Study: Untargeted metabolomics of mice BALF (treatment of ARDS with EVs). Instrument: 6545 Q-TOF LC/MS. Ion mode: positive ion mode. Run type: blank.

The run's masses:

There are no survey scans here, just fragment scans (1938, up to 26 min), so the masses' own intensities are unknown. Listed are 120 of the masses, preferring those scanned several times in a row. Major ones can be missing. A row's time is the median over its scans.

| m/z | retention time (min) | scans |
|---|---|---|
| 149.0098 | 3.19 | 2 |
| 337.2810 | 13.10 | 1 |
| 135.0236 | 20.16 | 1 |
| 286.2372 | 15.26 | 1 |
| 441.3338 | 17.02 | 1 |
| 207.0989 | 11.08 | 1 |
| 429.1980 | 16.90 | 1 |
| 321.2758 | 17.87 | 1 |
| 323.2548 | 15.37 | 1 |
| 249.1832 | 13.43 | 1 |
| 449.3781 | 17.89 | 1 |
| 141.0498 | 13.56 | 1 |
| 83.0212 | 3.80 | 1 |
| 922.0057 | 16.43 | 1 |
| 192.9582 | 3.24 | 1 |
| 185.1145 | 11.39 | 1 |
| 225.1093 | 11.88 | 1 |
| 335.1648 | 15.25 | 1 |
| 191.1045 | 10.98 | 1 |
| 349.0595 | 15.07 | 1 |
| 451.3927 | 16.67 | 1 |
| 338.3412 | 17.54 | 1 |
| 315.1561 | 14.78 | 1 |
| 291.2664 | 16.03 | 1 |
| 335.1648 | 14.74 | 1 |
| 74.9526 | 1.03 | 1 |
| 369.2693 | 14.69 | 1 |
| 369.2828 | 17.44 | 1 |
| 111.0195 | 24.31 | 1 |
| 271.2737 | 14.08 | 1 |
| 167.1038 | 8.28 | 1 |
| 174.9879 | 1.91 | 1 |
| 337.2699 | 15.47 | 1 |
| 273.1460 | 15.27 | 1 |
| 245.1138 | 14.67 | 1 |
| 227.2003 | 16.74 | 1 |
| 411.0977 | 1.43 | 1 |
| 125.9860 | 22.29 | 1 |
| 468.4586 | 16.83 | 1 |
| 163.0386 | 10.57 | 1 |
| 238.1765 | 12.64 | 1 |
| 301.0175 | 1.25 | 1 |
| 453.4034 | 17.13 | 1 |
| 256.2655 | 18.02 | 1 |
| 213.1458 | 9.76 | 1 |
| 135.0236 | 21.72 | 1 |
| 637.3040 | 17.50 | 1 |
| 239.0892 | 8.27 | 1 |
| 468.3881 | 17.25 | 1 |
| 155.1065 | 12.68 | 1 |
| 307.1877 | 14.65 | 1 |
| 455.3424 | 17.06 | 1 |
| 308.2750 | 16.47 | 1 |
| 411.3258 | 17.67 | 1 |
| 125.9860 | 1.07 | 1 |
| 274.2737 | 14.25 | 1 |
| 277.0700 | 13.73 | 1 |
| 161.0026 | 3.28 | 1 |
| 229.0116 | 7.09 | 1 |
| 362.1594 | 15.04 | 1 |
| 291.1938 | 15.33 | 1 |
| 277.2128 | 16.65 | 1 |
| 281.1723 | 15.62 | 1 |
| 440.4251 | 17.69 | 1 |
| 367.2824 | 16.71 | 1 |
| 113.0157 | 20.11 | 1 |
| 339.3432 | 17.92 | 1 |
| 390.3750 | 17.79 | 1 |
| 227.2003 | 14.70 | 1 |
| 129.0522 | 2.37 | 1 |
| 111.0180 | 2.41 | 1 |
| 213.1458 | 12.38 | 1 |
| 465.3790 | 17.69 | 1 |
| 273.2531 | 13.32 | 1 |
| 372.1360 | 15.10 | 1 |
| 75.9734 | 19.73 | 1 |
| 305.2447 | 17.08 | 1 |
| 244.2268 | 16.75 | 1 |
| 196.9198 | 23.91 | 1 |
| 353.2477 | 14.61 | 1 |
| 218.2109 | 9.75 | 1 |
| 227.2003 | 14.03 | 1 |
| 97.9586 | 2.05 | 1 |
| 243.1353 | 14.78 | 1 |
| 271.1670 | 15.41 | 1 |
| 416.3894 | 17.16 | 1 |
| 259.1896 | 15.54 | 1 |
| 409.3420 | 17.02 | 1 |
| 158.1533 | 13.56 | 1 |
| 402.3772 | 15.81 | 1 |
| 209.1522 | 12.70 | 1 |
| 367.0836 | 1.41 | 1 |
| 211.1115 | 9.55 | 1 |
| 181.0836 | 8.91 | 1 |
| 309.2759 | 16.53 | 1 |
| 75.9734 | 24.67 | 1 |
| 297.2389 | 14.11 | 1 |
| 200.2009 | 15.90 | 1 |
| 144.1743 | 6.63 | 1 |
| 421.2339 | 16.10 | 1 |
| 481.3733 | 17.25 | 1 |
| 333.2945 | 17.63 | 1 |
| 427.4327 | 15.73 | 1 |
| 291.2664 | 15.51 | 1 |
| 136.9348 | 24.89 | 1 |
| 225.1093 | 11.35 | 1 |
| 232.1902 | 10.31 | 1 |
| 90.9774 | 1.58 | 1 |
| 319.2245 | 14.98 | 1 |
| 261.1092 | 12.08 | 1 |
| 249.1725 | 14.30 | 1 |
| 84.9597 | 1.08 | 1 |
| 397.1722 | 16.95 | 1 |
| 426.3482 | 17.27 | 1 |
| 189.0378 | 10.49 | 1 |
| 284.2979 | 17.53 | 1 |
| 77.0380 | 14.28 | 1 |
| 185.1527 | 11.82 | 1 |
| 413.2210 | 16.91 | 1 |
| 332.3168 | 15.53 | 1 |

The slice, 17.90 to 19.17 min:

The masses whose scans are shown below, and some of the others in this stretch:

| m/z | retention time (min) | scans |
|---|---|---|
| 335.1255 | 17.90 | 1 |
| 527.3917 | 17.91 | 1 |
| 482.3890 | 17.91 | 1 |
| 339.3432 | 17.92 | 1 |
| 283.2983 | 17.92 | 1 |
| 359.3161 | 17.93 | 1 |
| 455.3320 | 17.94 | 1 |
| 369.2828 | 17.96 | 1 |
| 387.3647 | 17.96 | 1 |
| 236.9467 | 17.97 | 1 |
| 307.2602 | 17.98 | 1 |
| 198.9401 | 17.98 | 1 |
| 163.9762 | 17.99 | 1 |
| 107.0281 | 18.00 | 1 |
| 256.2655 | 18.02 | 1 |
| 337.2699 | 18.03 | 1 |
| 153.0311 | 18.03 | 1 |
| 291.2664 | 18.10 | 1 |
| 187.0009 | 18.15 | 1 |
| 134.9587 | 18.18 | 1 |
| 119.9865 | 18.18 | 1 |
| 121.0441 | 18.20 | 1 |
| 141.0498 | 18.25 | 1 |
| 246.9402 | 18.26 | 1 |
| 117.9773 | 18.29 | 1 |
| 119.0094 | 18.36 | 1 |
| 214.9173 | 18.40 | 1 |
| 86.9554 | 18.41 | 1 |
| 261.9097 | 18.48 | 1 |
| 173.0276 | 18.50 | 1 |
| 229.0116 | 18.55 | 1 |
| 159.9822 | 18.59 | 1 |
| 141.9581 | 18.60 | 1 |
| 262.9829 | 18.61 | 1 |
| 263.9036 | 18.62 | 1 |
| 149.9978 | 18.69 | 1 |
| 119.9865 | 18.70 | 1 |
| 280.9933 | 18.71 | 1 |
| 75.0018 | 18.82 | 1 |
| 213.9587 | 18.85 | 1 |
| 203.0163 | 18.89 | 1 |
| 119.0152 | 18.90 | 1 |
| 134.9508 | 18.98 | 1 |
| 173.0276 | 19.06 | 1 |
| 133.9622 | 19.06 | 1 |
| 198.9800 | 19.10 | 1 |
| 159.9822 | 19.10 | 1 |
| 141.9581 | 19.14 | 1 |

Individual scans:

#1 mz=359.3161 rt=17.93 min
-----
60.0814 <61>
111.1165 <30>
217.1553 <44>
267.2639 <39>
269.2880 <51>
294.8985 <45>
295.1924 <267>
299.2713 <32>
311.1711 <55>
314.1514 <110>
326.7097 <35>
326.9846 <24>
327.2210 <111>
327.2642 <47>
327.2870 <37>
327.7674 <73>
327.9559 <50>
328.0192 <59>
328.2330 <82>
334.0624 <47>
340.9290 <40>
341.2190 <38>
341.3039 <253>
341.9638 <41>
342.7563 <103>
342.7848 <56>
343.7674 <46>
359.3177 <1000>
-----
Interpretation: Composition C21H43O4+; not identified further. A better scan would help confirm this.

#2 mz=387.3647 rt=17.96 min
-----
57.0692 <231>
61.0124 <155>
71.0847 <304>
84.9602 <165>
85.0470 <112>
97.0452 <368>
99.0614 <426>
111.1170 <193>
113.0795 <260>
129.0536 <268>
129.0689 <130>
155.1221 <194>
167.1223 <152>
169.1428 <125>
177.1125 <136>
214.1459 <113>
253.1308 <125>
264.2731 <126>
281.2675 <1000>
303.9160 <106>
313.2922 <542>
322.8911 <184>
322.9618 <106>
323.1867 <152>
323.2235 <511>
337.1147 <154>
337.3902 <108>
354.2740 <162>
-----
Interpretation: Tentative composition C27H47O+. Another ion of the same compound would help confirm this. Some main peaks are unassigned, so the spectrum may be mixed.

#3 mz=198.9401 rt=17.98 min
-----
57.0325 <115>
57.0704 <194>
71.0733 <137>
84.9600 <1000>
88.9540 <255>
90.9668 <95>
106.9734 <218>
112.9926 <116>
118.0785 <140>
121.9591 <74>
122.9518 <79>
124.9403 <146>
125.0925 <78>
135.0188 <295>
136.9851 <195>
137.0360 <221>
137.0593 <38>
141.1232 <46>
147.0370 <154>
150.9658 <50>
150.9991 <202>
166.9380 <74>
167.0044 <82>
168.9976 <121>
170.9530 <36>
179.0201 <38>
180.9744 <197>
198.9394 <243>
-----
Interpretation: Neutral losses: C2H2O3 to 124.9403. No confident formula. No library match.

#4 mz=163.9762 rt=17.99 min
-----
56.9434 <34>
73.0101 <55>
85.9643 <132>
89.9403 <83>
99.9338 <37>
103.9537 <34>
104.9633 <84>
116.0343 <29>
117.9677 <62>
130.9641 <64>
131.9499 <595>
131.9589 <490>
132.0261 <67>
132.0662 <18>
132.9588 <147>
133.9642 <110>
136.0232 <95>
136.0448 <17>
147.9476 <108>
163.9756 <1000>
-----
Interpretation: Neutral losses: CH2O to 133.9642, CH4O to 131.9499. No confident formula. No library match.

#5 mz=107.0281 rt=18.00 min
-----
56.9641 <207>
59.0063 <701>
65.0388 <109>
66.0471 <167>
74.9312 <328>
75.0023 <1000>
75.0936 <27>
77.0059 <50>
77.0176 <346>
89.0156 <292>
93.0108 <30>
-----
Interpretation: Neutral losses: CH2O to 77.0176, CH4O to 75.0023. No confident formula. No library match.

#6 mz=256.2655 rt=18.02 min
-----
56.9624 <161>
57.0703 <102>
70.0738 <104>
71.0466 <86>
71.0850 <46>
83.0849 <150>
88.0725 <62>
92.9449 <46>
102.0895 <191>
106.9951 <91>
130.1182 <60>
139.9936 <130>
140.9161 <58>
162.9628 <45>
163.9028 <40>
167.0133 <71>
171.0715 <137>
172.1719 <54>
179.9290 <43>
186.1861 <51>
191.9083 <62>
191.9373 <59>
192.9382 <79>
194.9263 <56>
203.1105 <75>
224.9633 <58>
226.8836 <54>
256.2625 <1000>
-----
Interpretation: Tentative composition C16H34NO+. A better scan would help confirm this.

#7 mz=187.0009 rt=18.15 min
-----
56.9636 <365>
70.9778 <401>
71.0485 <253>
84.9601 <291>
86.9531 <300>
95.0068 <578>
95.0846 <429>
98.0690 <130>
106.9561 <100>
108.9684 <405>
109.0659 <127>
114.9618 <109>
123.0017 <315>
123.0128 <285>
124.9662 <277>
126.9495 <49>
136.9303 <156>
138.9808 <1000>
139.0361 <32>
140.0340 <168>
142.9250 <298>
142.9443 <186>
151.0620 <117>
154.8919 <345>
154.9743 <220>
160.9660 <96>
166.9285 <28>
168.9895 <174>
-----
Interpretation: Tentative composition C3H8O7P+. Some main peaks are unassigned, so the spectrum may be mixed.

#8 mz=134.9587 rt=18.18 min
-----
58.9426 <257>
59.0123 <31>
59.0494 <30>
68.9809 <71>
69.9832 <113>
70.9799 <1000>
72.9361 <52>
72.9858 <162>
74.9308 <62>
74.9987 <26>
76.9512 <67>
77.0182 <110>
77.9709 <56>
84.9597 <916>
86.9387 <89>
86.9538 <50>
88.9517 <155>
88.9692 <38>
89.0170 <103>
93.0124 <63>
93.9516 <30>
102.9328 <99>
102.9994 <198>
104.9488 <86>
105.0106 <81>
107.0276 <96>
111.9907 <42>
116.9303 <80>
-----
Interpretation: Reads as inorganic or metal-containing ion. Confidence 0.80.

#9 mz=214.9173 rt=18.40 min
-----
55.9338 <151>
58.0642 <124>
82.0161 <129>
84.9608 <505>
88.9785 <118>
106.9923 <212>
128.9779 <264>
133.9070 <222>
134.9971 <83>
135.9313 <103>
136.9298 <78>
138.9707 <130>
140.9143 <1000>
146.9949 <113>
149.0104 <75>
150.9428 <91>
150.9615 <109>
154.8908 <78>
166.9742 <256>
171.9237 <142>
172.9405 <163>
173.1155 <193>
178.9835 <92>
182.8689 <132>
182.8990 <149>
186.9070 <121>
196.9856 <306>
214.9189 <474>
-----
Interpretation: Reads as inorganic or metal-containing ion. A better scan would help confirm this. Confidence 0.76.

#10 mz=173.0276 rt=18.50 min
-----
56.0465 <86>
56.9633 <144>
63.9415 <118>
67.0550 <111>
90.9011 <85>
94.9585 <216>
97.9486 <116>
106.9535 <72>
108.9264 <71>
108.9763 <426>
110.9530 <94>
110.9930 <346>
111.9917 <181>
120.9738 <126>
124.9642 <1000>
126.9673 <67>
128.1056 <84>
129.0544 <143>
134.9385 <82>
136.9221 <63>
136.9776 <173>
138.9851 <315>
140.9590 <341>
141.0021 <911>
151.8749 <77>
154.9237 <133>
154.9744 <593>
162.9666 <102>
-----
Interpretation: Reads as inorganic or metal-containing ion. Confidence 0.80.

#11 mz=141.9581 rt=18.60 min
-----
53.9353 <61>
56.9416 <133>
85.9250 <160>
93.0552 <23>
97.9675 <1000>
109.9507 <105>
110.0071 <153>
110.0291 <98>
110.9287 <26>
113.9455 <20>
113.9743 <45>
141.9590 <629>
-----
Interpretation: Reads as inorganic or metal-containing ion. Confidence 0.80.

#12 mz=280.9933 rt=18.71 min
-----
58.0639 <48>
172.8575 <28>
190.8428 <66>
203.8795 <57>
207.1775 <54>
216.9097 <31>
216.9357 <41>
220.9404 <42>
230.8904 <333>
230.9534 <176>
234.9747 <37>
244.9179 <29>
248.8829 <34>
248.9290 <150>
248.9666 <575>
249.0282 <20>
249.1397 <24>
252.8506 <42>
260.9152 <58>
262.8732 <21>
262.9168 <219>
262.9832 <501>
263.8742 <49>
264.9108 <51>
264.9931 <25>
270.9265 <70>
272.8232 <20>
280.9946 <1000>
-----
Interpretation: Tentative composition C11H10BrN2O2+. Confidence 0.58.
Annotated peaks: 280.9946 precursor; 262.9832 C11H8BrN2O+ (loss of H2O); 248.9666 C10H6BrN2O+ (loss of CH4O)

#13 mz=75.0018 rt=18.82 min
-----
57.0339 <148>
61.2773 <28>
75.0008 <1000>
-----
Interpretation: Tentative composition CH3N2S+. Another ion of the same compound would help confirm this.

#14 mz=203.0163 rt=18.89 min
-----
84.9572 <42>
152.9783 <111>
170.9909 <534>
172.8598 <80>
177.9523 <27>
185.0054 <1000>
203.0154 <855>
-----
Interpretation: C5H8NaO7+; most likely C5H8O7 as [M+Na]+. No structure assigned. Confidence 0.96.
Annotated peaks: 203.0154 precursor; 185.0054 C5H6NaO6+ (loss of H2O); 170.9909 C4H4NaO6+ (loss of CH4O)
Candidates for C5H8O7 [M+Na]+, with the chance of each: COC(O)(C(=O)O)C(O)C(=O)O (in silico) 13%; COC(=O)C(O)C(O)(O)C(=O)O (in silico) 6%; none of these 81%

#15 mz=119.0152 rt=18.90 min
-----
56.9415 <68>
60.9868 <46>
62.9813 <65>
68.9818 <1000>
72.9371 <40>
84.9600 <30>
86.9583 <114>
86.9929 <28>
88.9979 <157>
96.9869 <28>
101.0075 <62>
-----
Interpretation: Reads as inorganic or metal-containing ion. Confidence 0.80.

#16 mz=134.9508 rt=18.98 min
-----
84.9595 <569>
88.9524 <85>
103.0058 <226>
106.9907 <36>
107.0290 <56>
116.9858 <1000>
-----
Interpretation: Reads as inorganic or metal-containing ion. Confidence 0.80.

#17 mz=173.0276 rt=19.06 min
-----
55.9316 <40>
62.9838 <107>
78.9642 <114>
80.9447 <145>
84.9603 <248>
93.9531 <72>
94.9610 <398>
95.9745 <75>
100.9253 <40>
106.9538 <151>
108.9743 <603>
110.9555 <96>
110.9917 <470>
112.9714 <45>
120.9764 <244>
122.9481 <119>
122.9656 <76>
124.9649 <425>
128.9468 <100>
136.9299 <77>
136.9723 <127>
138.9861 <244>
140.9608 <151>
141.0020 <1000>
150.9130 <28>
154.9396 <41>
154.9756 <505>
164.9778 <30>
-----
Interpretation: Reads as inorganic or metal-containing ion. Confidence 0.80.

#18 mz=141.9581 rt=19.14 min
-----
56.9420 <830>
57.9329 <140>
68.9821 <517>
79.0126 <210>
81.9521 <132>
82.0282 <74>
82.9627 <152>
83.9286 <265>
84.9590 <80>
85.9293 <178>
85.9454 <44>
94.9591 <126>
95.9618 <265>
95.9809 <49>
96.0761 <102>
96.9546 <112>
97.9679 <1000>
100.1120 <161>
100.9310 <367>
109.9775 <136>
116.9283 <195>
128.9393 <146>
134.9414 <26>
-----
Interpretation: Neutral losses: CO2 to 97.9679. No confident formula. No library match.

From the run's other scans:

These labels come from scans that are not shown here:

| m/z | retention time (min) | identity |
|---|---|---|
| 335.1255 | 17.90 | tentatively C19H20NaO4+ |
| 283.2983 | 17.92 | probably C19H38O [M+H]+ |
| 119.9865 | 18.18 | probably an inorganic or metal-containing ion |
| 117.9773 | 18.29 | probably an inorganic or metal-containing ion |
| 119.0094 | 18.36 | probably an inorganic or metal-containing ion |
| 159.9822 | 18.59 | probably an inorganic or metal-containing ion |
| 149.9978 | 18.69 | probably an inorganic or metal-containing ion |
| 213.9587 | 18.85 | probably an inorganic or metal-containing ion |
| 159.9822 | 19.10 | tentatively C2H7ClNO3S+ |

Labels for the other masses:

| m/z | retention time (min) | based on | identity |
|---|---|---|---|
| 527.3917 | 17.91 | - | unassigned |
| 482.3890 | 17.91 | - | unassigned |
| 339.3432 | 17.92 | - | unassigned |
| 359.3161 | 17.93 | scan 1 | probably C21H43O4+ |
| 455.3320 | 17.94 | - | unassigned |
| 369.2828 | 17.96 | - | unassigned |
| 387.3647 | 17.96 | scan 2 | tentatively C27H47O+ (the spectrum may be mixed) |
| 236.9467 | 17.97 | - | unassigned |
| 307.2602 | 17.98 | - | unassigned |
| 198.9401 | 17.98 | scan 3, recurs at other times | unassigned (perhaps background, or a peak's tail) |
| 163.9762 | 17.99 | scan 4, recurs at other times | unassigned (perhaps background, or a peak's tail) |
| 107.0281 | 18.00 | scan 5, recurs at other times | unassigned (perhaps background, or a peak's tail) |
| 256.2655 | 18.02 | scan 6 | tentatively C16H34NO+ |
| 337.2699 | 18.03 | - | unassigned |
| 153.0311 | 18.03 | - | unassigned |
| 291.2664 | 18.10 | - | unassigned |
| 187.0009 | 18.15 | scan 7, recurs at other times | tentatively C3H8O7P+ (the spectrum may be mixed) (perhaps background, or a peak's tail) |
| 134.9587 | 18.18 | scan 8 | probably an inorganic or metal-containing ion |
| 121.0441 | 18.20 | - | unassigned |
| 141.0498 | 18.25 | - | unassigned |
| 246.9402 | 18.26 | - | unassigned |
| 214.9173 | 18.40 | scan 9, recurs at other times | probably an inorganic or metal-containing ion (perhaps background, or a peak's tail) |
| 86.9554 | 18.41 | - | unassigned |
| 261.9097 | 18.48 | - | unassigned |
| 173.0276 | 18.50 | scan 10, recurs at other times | probably an inorganic or metal-containing ion (perhaps background, or a peak's tail) |
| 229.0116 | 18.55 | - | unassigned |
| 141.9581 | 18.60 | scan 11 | probably an inorganic or metal-containing ion |
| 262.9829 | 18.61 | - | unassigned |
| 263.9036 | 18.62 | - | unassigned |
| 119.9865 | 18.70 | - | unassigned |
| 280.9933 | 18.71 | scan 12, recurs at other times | tentatively C11H10BrN2O2+ (perhaps background, or a peak's tail) |
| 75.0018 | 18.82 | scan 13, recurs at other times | tentatively CH3N2S+ (perhaps background, or a peak's tail) |
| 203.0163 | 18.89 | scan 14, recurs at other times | probably C5H8O7 [M+Na]+ (perhaps background, or a peak's tail) |
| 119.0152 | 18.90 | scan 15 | probably an inorganic or metal-containing ion |
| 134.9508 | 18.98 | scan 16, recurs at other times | probably an inorganic or metal-containing ion (perhaps background, or a peak's tail) |
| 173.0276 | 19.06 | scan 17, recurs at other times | probably an inorganic or metal-containing ion (perhaps background, or a peak's tail) |
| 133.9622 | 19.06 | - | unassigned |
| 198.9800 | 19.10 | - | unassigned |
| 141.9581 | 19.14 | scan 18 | unassigned |